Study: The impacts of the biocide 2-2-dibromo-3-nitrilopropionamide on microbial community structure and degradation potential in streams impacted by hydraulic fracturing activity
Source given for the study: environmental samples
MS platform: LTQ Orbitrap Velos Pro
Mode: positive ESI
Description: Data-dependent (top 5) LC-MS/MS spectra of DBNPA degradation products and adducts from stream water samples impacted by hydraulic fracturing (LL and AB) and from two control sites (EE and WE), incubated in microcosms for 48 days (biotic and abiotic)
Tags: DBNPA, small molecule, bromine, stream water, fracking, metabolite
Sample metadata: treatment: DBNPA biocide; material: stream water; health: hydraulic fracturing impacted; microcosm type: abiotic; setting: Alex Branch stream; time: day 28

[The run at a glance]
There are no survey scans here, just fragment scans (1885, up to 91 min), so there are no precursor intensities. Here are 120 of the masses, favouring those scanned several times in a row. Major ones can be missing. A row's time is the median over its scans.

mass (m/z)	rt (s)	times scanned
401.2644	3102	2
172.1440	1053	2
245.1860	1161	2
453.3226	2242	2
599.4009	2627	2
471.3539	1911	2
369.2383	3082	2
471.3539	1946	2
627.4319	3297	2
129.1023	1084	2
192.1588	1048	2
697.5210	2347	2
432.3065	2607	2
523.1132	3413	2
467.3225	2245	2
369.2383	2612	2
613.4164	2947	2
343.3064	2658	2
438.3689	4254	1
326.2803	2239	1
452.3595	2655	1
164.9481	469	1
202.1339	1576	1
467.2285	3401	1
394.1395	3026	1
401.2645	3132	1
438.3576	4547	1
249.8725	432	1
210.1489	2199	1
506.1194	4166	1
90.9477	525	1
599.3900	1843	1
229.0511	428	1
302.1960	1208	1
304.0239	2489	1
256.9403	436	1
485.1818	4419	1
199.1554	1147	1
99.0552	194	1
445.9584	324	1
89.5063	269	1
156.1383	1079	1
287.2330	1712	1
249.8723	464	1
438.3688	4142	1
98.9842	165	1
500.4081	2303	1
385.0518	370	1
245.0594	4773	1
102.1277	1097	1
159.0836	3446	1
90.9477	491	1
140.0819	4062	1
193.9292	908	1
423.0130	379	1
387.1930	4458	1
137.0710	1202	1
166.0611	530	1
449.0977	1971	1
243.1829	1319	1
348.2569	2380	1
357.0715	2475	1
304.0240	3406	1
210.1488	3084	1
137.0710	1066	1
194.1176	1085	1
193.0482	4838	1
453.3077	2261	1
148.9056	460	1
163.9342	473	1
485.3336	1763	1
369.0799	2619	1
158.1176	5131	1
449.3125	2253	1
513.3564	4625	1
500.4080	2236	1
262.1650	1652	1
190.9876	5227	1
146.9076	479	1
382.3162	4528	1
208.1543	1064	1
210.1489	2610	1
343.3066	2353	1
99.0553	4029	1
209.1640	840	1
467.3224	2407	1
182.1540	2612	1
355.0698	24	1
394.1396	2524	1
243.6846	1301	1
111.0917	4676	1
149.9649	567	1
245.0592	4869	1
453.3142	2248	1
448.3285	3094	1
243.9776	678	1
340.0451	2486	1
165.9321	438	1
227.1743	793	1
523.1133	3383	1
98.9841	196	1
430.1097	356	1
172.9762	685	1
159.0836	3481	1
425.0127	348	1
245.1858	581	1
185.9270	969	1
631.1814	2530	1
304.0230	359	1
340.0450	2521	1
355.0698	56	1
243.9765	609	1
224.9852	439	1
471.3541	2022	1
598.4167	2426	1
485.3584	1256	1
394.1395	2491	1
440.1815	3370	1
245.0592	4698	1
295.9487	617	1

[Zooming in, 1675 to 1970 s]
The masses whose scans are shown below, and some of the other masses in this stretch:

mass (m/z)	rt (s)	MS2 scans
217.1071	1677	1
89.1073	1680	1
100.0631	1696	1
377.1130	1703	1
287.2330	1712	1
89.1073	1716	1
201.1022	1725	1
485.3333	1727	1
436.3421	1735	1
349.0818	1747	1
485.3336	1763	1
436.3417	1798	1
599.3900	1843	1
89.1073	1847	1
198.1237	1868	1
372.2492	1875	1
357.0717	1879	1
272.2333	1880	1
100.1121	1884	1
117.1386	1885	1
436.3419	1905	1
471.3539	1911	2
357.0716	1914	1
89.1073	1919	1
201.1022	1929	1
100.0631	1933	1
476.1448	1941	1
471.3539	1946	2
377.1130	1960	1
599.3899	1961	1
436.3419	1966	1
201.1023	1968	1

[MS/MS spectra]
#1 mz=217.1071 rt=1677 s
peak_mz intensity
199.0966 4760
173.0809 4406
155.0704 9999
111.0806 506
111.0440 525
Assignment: Best ion formula, uncertain: C10H17O5+. This spectrum alone may not be enough to confirm it. Estimated probability 0.80.
Peak assignments: 111.0440: C6H7O2+; 111.0806: C7H11O+; 155.0704: C8H11O3+ loss of C2H6O2; 173.0809: C8H13O4+ loss of C2H4O; 199.0966: C10H15O4+ loss of H2O
Structure candidates, most likely first: bis(2-hydroxyethyl) hexanedioate, O=C(CCCCC(=O)OCCO)OCCO as [M+H-H2O]+ 10%; Lactone G (AA-DEG), O=C1CCCCC(=O)OCCOCCO1 as [M+H]+ 10%; 6-[2-(2-hydroxyethoxy)ethoxy]-6-oxohexanoic acid, O=C(O)CCCCC(=O)OCCOCCO as [M+H-H2O]+ 7%; not listed 73%

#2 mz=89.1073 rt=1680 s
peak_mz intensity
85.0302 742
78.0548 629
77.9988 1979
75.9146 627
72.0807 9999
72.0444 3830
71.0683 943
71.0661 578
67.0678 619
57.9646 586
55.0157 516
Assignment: [M+H]+ of C4H12N2; best candidate, uncertain: Putrescine, NCCCCN. Estimated probability 0.58. Likely class: Organonitrogen compounds.
Peak assignments: 72.0807: C4H10N+ loss of NH3
Structure candidates for C4H12N2 [M+H]+, most likely first: Putrescine, NCCCCN 58%; not listed 42%

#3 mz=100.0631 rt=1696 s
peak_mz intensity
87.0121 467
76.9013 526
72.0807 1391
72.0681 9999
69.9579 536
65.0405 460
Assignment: Precursor loses CO to 72.0681.

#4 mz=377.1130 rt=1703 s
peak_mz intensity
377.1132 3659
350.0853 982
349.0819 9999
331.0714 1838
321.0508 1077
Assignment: Precursor loses C2H4 to 349.0819, C2H6O to 331.0714, C4H8 to 321.0508. Candidate ion formulas, none certain: C21H17N2O5+ 0.21.

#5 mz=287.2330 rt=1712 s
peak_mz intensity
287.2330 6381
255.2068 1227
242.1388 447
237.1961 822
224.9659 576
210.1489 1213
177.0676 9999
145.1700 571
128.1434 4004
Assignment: Precursor loses CH4O to 255.2068.

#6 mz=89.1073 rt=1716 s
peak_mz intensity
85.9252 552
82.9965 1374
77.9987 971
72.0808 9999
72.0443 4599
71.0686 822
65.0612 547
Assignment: [M+H]+ of C4H12N2; best candidate, uncertain: Putrescine, NCCCCN. Estimated probability 0.60. Likely class: Organonitrogen compounds.
Peak assignments: 72.0808: C4H10N+ loss of NH3
Structure candidates for C4H12N2 [M+H]+, most likely first: Putrescine, NCCCCN 60%; not listed 40%

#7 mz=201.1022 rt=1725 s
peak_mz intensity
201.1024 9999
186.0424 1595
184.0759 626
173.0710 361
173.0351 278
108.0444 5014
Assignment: [M+H]+ of C12H12N2O: 4,4`-Oxydianiline, Nc1ccc(Oc2ccc(N)cc2)cc1. Estimated probability 0.90.
Peak assignments: 108.0444: C6H6NO+ (piece *Oc1ccc(N)cc1); 173.0710: C10H9N2O+ loss of C2H4; 184.0759: C12H10NO+ loss of NH3; 201.1024: C12H13N2O+ precursor
Structure candidates for C12H12N2O [M+H]+, most likely first: 4,4`-Oxydianiline, Nc1ccc(Oc2ccc(N)cc2)cc1 90%; not listed 10%

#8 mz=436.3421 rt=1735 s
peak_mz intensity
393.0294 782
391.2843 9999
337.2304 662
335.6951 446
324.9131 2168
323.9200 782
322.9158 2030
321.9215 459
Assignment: Best ion formula, uncertain: C26H46NO4+. Estimated probability 0.62.
Peak assignments: 391.2843: C24H39O4+ loss of C2H7N

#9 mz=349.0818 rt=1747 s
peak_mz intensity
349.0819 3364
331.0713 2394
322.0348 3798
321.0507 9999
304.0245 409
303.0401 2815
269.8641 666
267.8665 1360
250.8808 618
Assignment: Precursor loses H2O to 331.0713, C2H4 to 321.0507, C2H6O to 303.0401.

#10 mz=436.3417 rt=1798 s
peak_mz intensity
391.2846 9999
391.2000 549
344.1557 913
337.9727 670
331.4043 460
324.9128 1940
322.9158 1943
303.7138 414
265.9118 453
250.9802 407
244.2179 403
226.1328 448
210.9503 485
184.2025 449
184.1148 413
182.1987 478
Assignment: Best ion formula, uncertain: C26H46NO4+. Estimated probability 0.62.
Peak assignments: 391.2846: C24H39O4+ loss of C2H7N

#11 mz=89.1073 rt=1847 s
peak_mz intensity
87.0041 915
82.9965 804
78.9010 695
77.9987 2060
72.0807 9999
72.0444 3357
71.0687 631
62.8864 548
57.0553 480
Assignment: [M+H]+ of C4H12N2; best candidate, uncertain: Putrescine, NCCCCN. Estimated probability 0.59. Likely class: Organonitrogen compounds.
Peak assignments: 72.0807: C4H10N+ loss of NH3
Structure candidates for C4H12N2 [M+H]+, most likely first: Putrescine, NCCCCN 59%; not listed 41%

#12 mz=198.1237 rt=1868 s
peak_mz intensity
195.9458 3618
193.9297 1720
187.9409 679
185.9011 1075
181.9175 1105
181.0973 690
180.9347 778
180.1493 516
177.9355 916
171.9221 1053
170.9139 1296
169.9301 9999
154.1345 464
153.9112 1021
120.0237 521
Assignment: Best ion formula, uncertain: C9H16N3O2+. Some main peaks are unassigned, so the spectrum may be mixed.

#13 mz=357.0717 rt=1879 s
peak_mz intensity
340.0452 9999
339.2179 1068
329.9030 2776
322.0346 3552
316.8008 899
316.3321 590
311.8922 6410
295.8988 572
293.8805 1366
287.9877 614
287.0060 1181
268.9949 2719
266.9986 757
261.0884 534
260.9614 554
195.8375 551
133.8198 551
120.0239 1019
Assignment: Precursor loses NH3 to 340.0452, H2O + NH3 to 322.0346.

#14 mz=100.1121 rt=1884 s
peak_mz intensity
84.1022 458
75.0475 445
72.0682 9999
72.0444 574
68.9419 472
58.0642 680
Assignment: Best ion formula, uncertain: C6H14N+. Some main peaks are unassigned, so the spectrum may be mixed.

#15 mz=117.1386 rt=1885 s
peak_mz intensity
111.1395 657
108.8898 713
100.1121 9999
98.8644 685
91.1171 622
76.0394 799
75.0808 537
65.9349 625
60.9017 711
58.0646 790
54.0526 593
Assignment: Ion C6H17N2+, likely [M+H]+ of C6H16N2; structure open. Estimated probability 0.99. Likely class: Organonitrogen compounds.
Peak assignments: 58.0646: C3H8N+ loss of C3H9N; 100.1121: C6H14N+ loss of NH3
Structure candidates for C6H16N2 [M+H]+, most likely first: 1,6-Hexanediamine, NCCCCCCN 26%; not listed 74%

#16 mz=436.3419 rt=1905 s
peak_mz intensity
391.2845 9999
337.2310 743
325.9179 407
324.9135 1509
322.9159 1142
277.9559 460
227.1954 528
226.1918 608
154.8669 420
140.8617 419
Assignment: Best ion formula, uncertain: C26H46NO4+. Estimated probability 0.69.
Peak assignments: 391.2845: C24H39O4+ loss of C2H7N

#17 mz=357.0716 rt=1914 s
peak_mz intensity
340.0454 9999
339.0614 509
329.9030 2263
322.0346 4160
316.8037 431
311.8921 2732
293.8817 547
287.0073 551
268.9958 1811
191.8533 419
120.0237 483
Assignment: Precursor loses NH3 to 340.0454, H2O + NH3 to 322.0346. Candidate ion formulas, none certain: C17H13N2O7+ 0.79. If right, neutral C17H12N2O7, [M+H]+. If C17H13N2O7+: fragment formulas: 340.0454 C17H10NO7+, 339.0614 C17H11N2O6+.

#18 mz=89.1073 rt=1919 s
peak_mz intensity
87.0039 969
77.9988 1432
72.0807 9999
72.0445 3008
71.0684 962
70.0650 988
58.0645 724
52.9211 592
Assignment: [M+H]+ of C4H12N2; best candidate, uncertain: Putrescine, NCCCCN. Estimated probability 0.59.
Peak assignments: 58.0645: C3H8N+ loss of CH5N; 72.0807: C4H10N+ loss of NH3
Structure candidates for C4H12N2 [M+H]+, most likely first: Putrescine, NCCCCN 59%; not listed 41%

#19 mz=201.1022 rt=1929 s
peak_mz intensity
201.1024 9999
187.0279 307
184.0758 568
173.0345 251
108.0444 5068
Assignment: [M+H]+ of C12H12N2O: 4,4`-Oxydianiline, Nc1ccc(Oc2ccc(N)cc2)cc1. Estimated probability 0.93.
Peak assignments: 108.0444: C6H6NO+ (piece *Oc1ccc(N)cc1); 184.0758: C12H10NO+ loss of NH3; 201.1024: C12H13N2O+ precursor
Structure candidates for C12H12N2O [M+H]+, most likely first: 4,4`-Oxydianiline, Nc1ccc(Oc2ccc(N)cc2)cc1 93%; not listed 7%

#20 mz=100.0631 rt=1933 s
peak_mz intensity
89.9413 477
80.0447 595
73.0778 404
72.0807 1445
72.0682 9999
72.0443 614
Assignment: Precursor loses CO to 72.0682.

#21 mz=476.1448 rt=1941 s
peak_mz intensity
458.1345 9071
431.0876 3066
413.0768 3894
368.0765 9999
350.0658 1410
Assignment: Precursor loses H2O to 458.1345, C2H7N to 431.0876. Candidate ion formulas, none certain: C25H22N3O7+ 0.46.

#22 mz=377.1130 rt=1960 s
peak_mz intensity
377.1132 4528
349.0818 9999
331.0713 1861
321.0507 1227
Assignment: Precursor loses C2H4 to 349.0818, C2H6O to 331.0713, C4H8 to 321.0507. Candidate ion formulas, none certain: C21H17N2O5+ 0.51. If right, neutral C21H16N2O5, [M+H]+. If C21H17N2O5+: assigned product ions: 349.0818 C19H13N2O5+, 331.0713 C19H11N2O4+, 321.0507 C17H9N2O5+.

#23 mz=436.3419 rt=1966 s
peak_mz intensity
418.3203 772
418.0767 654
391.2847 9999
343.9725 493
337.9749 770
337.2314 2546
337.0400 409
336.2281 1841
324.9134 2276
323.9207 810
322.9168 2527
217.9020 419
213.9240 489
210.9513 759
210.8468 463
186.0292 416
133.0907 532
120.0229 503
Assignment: Best ion formula, uncertain: C26H46NO4+. Estimated probability 0.69.
Peak assignments: 336.2281: C20H32O4+•; 391.2847: C24H39O4+ loss of C2H7N

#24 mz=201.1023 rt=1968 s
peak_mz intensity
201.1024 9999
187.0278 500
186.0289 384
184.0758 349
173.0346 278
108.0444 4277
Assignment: [M+H]+ of C12H12N2O: 4,4`-Oxydianiline, Nc1ccc(Oc2ccc(N)cc2)cc1. Estimated probability 0.92.
Peak assignments: 108.0444: C6H6NO+ (piece *Oc1ccc(N)cc1); 184.0758: C12H10NO+ loss of NH3; 201.1024: C12H13N2O+ precursor
Structure candidates for C12H12N2O [M+H]+, most likely first: 4,4`-Oxydianiline, Nc1ccc(Oc2ccc(N)cc2)cc1 92%; not listed 8%

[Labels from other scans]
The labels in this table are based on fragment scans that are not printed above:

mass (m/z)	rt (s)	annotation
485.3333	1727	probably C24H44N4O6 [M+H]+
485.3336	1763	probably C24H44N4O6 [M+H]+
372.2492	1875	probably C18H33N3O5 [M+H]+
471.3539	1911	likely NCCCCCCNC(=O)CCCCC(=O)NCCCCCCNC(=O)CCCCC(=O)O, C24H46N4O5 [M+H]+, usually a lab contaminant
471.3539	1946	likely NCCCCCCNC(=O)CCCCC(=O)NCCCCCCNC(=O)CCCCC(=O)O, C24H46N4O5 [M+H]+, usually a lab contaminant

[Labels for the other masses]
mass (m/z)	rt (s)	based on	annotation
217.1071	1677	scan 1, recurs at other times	tentatively C10H17O5+ (perhaps background, or a peak's tail)
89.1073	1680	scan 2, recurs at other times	tentatively Putrescine, C4H12N2 [M+H]+ (perhaps background, or a peak's tail)
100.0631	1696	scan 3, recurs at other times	no label (perhaps background, or a peak's tail)
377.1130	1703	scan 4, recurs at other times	no label (perhaps background, or a peak's tail)
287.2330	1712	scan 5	no label
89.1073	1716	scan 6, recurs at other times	tentatively Putrescine, C4H12N2 [M+H]+ (perhaps background, or a peak's tail)
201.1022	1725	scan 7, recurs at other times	4,4`-Oxydianiline, C12H12N2O [M+H]+, usually a lab contaminant (perhaps background, or a peak's tail)
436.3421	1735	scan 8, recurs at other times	tentatively C26H46NO4+ (perhaps background, or a peak's tail)
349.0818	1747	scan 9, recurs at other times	no label (perhaps background, or a peak's tail)
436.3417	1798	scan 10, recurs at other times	tentatively C26H46NO4+ (perhaps background, or a peak's tail)
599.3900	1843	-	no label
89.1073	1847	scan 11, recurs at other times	tentatively Putrescine, C4H12N2 [M+H]+ (perhaps background, or a peak's tail)
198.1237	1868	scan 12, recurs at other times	tentatively C9H16N3O2+ (the spectrum may be mixed) (perhaps background, or a peak's tail)
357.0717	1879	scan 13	no label
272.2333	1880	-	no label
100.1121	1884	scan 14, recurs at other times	tentatively C6H14N+ (the spectrum may be mixed) (perhaps background, or a peak's tail)
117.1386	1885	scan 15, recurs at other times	probably C6H16N2 [M+H]+ (perhaps background, or a peak's tail)
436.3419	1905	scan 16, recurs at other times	tentatively C26H46NO4+ (perhaps background, or a peak's tail)
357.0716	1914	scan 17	no label
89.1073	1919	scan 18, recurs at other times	tentatively Putrescine, C4H12N2 [M+H]+ (perhaps background, or a peak's tail)
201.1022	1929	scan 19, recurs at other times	4,4`-Oxydianiline, C12H12N2O [M+H]+, usually a lab contaminant (perhaps background, or a peak's tail)
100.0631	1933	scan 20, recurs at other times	no label (perhaps background, or a peak's tail)
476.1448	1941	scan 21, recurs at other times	no label (perhaps background, or a peak's tail)
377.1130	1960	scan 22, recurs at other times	no label (perhaps background, or a peak's tail)
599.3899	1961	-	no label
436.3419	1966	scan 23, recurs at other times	tentatively C26H46NO4+ (perhaps background, or a peak's tail)
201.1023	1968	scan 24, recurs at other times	4,4`-Oxydianiline, C12H12N2O [M+H]+, usually a lab contaminant (perhaps background, or a peak's tail)